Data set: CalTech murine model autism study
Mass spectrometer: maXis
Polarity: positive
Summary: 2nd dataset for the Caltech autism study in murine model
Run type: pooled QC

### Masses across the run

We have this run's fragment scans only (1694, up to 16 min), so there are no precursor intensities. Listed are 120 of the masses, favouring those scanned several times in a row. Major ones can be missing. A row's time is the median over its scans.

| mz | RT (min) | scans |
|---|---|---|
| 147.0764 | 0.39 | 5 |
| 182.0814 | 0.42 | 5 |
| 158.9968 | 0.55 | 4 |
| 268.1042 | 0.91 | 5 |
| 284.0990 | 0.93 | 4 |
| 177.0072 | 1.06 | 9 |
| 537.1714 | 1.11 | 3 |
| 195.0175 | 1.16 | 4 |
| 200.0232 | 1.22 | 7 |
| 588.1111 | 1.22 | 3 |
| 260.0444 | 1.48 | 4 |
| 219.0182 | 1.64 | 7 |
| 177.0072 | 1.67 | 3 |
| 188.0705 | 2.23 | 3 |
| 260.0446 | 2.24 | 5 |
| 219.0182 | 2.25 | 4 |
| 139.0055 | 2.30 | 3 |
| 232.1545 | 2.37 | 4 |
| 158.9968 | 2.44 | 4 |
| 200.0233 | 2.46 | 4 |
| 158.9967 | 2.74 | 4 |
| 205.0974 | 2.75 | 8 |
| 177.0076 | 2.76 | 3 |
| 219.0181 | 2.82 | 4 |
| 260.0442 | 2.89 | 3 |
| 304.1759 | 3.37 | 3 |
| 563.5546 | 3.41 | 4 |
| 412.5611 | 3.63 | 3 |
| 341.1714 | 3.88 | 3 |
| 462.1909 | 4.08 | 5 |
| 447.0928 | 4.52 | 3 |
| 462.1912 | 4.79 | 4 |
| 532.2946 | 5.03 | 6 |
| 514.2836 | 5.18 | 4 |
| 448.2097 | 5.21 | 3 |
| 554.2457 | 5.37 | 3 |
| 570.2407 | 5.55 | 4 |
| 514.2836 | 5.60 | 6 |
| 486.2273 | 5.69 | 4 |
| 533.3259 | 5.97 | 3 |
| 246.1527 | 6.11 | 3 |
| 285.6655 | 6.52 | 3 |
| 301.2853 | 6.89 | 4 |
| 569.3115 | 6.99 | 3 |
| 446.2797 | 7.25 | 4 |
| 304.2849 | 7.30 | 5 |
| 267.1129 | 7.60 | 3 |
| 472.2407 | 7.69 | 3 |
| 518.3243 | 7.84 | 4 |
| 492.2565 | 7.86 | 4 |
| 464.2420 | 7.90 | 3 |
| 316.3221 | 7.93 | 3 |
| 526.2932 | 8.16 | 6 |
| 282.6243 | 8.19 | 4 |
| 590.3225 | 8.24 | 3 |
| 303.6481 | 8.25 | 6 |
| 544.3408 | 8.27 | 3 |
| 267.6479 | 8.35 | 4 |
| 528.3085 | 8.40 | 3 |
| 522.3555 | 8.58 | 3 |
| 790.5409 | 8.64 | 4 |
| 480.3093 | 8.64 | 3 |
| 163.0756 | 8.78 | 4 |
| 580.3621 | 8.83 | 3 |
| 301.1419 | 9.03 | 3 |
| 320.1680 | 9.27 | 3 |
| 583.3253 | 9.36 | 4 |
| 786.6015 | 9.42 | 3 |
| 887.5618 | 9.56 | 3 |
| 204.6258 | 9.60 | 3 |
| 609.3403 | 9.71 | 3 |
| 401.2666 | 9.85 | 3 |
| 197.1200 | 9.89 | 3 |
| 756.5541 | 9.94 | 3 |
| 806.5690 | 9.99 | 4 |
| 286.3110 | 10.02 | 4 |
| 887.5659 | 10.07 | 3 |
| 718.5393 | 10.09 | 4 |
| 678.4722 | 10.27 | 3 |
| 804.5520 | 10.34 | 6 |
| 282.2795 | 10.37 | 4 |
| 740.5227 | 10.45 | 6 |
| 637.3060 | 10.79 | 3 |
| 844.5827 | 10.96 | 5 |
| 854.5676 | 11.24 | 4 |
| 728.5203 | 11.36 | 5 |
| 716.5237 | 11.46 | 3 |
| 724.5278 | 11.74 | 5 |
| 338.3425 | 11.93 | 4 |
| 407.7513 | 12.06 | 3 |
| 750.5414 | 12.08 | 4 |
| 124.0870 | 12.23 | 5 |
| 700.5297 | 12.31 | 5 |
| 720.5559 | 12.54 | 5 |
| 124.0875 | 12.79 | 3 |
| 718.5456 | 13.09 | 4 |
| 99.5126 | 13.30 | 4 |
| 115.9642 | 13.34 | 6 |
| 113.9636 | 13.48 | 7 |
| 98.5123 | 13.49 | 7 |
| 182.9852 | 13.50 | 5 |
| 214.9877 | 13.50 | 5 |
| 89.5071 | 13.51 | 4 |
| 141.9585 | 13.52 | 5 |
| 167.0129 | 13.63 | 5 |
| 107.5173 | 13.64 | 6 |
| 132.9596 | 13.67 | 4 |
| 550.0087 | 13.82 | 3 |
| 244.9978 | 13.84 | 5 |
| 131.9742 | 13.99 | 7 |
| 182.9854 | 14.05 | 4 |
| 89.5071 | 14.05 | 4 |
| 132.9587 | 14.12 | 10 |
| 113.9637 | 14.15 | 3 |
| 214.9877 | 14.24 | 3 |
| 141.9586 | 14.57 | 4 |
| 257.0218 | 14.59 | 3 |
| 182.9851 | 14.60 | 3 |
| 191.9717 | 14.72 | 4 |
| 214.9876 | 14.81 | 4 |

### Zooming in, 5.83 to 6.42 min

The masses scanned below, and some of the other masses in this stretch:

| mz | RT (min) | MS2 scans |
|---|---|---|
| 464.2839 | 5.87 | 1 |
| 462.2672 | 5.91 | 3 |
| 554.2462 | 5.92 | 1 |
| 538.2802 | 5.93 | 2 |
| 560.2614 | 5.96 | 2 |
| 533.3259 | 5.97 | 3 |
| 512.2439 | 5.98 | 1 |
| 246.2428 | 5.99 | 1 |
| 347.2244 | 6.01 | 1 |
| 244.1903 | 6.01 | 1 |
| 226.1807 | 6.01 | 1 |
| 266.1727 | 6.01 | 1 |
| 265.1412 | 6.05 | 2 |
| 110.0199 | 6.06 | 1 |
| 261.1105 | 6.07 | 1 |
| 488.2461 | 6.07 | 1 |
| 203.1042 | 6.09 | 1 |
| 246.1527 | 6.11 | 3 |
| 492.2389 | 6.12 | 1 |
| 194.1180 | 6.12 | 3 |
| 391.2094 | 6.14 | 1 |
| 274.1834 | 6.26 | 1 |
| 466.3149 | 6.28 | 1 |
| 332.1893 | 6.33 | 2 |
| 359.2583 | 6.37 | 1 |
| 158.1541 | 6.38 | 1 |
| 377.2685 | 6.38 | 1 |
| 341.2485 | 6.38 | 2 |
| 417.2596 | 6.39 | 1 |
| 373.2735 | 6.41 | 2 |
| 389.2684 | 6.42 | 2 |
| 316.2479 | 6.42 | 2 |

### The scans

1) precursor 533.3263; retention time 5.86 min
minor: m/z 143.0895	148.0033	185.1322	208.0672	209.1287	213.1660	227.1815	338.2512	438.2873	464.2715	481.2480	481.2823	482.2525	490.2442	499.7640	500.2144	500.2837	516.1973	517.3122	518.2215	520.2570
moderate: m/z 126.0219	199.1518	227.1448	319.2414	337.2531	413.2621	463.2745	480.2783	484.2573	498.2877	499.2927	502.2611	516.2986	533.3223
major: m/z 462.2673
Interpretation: C26H45NO7S, [M+NH4]+: Taurocholic acid or an isomer (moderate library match). CC(CCC(=O)NCCS(=O)(=O)O)C1CCC2C3C(O)CC4CC(O)CCC4(C)C3CC(O)C12C. (Steroids and steroid derivatives).
Peaks: 533.3223 C26H49N2O7S+ precursor; 516.2986 C26H46NO7S+ (NH3 lost); 498.2877 C26H44NO6S+ (H2O + NH3 lost); 480.2783 C26H42NO5S+ (2 H2O + NH3 lost); 462.2673 C26H40NO4S+; 338.2512 C20H36NOS+; 227.1815 C14H27S+; 227.1448 C13H23OS+; 213.1660 C13H25S+; 209.1287 C11H17N2O2+; 199.1518 C12H23S+; 185.1322 C14H17+; 126.0219 C2H8NO3S+

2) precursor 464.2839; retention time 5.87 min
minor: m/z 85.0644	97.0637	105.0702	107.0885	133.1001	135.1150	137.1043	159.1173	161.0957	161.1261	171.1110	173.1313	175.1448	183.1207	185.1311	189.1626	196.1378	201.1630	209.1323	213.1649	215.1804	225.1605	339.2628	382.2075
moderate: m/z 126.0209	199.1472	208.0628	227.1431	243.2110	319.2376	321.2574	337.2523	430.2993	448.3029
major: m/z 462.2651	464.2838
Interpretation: Best ion formula, uncertain: C26H42NO4S+.

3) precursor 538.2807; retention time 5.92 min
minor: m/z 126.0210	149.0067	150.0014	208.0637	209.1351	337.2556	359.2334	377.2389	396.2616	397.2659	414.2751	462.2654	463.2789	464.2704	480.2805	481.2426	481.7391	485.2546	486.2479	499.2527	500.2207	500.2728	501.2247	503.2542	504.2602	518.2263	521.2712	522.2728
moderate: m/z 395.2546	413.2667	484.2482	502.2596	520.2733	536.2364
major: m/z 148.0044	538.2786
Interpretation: Elutes with scan 1, and the two masses fit one molecule, C26H45NO7S, as [M+NH4]+ there and [M+Na]+ here. Taurocholic acid, C26H45NO7S, [M+Na]+, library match (level 2). SMILES CC(CCC(=O)NCCS(=O)(=O)O)C1CCC2C3C(O)CC4CC(O)CCC4(C)C3CC(O)C12C Alternative with the same formula: (((3a,7a,14a)-3,7,14-trihydroxy-24-oxocholan-24-yl)amino)ethanesulfonic acid (CC(CCC(=O)NCCS(=O)(=O)O)C1CCC2(O)C3C(O)CC4CC(O)CCC4(C)C3CCC12C). Belongs to Steroids and steroid derivatives.
Peaks: 538.2786 C26H45NNaO7S+ precursor; 486.2479 C22H41NNaO7S+ (C4H4 lost); 413.2667 C24H38NaO4+; 337.2556 C21H37OS+; 209.1351 C13H21S+; 208.0637 C7H14NO4S+; 148.0044 C2H7NNaO3S+; 126.0210 C2H8NO3S+

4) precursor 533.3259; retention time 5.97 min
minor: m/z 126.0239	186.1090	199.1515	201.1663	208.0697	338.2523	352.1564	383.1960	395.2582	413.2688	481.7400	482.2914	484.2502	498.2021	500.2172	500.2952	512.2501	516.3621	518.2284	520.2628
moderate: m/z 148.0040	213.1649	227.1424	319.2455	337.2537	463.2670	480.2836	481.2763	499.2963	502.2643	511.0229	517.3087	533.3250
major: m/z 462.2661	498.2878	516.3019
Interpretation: Elutes with scan 3, and the two masses fit one molecule, C26H45NO7S, as [M+Na]+ there and [M+NH4]+ here. [M+NH4]+ of C26H45NO7S; probably Taurocholic acid, CC(CCC(=O)NCCS(=O)(=O)O)C1CCC2C3C(O)CC4CC(O)CCC4(C)C3CC(O)C12C or a near isomer. Likely class: Steroids and steroid derivatives.
Structure candidates for C26H45NO7S [M+NH4]+, most likely first: 0.29 Taurocholic acid, CC(CCC(=O)NCCS(=O)(=O)O)C1CCC2C3C(O)CC4CC(O)CCC4(C)C3CC(O)C12C; 0.09 CC(CCC(=O)NCCS(=O)(=O)O)C1CCC2C3(O)CCC4CC(O)CCC4(C)C3CC(O)C12C; 0.05 CC(CCC(=O)NCCS(=O)(=O)O)C1CCC2C3C(O)CC4CC(O)CCC4(C)C3(O)CCC12C; 0.05 CC1CC(O)CC2CC(O)C3C(CC(O)C4(C)C(C(C)CCC(=O)NCCS(=O)(=O)O)CCC34)C12; 0.04 CC(CCC(=O)NCCS(=O)(=O)O)C1C(O)CC2C3C(O)CC4CC(O)CCC4(C)C3CCC21C; 0.48 none of these
Peaks: 533.3250 C26H49N2O7S+ precursor; 517.3087 C26H47NO7S+•; 499.2963 C26H45NO6S+•; 498.2878 C26H44NO6S+ (H2O + NH3 lost); 462.2661 C26H40NO4S+; 413.2688 C18H41N2O6S+; 395.2582 C18H39N2O5S+; 319.2455 C21H35S+; 227.1424 C16H19O+; 213.1649 C16H21+; 201.1663 C12H25S+; 199.1515 C12H23S+

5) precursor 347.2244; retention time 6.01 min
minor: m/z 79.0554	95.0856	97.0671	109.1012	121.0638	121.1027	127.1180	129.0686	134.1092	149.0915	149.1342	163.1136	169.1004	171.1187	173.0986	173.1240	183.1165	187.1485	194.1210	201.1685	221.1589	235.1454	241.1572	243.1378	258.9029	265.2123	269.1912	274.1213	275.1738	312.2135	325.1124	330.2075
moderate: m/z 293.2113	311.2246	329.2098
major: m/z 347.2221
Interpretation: Not annotated.

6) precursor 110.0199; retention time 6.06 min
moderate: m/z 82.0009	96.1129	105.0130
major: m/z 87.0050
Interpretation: Likely inorganic or metal-containing ion. A better scan would help confirm this.

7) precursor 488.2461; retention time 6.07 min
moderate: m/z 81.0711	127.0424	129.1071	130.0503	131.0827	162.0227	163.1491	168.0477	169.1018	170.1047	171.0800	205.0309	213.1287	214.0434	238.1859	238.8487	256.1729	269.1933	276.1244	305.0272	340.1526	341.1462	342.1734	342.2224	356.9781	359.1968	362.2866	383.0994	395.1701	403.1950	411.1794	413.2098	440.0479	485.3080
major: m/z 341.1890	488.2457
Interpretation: Not annotated.

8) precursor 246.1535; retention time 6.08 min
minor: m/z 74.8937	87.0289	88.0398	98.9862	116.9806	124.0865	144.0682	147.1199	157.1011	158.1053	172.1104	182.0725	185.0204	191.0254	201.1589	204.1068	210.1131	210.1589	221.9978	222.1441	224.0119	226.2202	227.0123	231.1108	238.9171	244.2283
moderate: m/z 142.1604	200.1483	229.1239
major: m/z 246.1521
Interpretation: Composition C12H24NO2S+; not identified further. A better scan would help confirm this.

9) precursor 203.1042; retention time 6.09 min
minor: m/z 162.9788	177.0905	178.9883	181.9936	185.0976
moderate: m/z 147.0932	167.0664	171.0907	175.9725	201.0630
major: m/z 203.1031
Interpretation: Best ion formula, uncertain: C11H16NaO2+. Another ion of the same compound would help confirm this.

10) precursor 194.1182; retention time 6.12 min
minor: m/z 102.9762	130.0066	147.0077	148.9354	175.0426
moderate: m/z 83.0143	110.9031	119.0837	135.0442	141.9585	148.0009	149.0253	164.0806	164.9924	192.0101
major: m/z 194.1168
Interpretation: Best ion formula, uncertain: C11H16NO2+. A better scan would help confirm this.

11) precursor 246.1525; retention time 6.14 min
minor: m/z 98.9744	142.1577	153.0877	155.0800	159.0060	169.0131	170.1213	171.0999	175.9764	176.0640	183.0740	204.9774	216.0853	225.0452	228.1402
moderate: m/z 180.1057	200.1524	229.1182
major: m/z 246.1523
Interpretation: Best ion formula, uncertain: C12H24NO2S+. A better scan would help confirm this.

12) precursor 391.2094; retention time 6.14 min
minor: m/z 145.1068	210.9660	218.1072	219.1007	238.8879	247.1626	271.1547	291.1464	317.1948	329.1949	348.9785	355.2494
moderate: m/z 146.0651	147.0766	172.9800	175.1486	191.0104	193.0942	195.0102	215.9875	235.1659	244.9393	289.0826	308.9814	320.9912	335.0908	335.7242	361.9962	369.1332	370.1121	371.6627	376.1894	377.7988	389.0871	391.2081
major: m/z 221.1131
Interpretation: Best ion formula, uncertain: C20H32NaO6+. Much of the strong signal is not assigned to this ion.

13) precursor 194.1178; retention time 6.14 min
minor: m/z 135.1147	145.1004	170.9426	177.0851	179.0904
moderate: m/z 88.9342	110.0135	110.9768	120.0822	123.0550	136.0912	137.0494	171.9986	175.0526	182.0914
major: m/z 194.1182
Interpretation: Best ion formula, uncertain: C11H16NO2+. A better scan would help confirm this. Much of the strong signal is not assigned to this ion.

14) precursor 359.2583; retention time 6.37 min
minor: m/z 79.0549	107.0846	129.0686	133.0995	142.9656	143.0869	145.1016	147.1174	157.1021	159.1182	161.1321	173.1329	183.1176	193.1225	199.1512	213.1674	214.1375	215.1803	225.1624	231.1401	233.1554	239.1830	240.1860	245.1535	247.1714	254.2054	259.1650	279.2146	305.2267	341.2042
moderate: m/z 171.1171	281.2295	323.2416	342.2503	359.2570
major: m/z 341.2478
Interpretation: [M+H-2H2O]+ of C23H38O5, probably Norcholic acid, CC(CC(=O)O)C1CCC2C3C(O)CC4CC(O)CCC4(C)C3CC(O)C12C. Likely class: Steroids and steroid derivatives.
Structure candidates for C23H38O5 [M+H-2H2O]+, most likely first: 0.74 Norcholic acid, CC(CC(=O)O)C1CCC2C3C(O)CC4CC(O)CCC4(C)C3CC(O)C12C; 0.05 Noravicholic acid, CC(CC(=O)O)C1C(O)CC2C3C(O)CC4CC(O)CCC4(C)C3CCC21C; 0.21 none of these
Peaks: 359.2570 C23H35O3+ precursor; 341.2478 C23H33O2+ (H2O lost); 245.1535 C16H21O2+; 193.1225 C12H17O2+; 183.1176 C14H15+; 173.1329 C13H17+; 171.1171 C13H15+; 147.1174 C11H15+; 145.1016 C11H13+; 107.0846 C8H11+

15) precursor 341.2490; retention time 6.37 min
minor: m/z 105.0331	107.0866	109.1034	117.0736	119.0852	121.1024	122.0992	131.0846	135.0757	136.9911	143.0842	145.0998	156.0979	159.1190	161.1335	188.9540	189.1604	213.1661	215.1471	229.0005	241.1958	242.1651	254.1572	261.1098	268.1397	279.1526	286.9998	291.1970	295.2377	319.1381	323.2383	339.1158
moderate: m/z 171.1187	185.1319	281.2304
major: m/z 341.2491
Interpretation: Mass differences fit H2O to 323.2383.

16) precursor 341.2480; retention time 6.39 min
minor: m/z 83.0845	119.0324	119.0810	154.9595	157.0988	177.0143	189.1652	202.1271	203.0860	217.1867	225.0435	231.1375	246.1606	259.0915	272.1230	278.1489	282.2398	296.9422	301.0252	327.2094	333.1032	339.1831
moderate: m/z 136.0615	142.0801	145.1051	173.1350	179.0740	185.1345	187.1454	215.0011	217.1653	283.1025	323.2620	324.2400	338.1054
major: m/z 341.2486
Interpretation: Best ion formula, uncertain: C23H33O2+. Much of the strong signal is not assigned to this ion.

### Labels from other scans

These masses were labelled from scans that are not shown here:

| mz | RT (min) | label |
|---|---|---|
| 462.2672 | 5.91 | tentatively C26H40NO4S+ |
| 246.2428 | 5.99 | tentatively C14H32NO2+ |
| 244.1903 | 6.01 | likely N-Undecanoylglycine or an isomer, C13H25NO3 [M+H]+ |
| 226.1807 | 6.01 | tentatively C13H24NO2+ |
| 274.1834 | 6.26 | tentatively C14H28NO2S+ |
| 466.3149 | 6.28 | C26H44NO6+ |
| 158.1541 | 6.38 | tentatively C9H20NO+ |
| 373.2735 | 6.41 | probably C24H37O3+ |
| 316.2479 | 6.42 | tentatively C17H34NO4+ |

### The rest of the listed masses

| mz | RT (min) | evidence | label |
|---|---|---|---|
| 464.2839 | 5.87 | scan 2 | tentatively C26H42NO4S+ |
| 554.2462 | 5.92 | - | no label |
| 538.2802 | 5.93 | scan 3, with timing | probably [M+Na]+ of the molecule that gives 533.3259 (likely Taurocholic acid or an isomer) |
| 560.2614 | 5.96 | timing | probably [M+2Na-H]+ of the molecule that gives 533.3259 (likely Taurocholic acid or an isomer) |
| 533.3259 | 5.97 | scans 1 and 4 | likely Taurocholic acid or an isomer, C26H45NO7S [M+NH4]+ |
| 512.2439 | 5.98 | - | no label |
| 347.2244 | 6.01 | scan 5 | no label |
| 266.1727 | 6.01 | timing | probably [M+Na]+ of the molecule that gives 244.1903 (likely N-Undecanoylglycine or an isomer) |
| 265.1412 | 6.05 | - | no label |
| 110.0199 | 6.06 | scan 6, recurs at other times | probably an inorganic or metal-containing ion (perhaps background, or a peak's tail) |
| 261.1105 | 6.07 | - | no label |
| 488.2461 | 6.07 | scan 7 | no label |
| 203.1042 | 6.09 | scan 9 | tentatively C11H16NaO2+ |
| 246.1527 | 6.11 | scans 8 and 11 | probably C12H24NO2S+ |
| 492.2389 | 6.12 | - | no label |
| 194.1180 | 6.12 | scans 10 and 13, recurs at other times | tentatively C11H16NO2+ (perhaps background, or a peak's tail) |
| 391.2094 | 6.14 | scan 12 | tentatively C20H32NaO6+ (the spectrum may be mixed) |
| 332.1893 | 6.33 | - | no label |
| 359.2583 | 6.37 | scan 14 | likely Norcholic acid, C23H38O5 [M+H-2H2O]+ |
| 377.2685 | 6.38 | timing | probably [M+H-H2O]+ of the molecule that gives 359.2583 (likely Norcholic acid) |
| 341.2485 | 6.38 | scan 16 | tentatively C23H33O2+ (the spectrum may be mixed) |
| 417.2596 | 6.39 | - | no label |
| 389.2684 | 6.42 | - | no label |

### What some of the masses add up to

- At 5.97 min, 3 masses probably come from one molecule, likely Taurocholic acid or an isomer (C26H45NO7S): 533.3259 [M+NH4]+, 538.2802 [M+Na]+ and 560.2614 [M+2Na-H]+.
- At 6.01 min, 2 masses probably come from one molecule, likely N-Undecanoylglycine or an isomer (C13H25NO3): 244.1903 [M+H]+ and 266.1727 [M+Na]+.
- At 6.37 min, 2 masses probably come from one molecule, likely Norcholic acid (C23H38O5): 359.2583 [M+H-2H2O]+ and 377.2685 [M+H-H2O]+.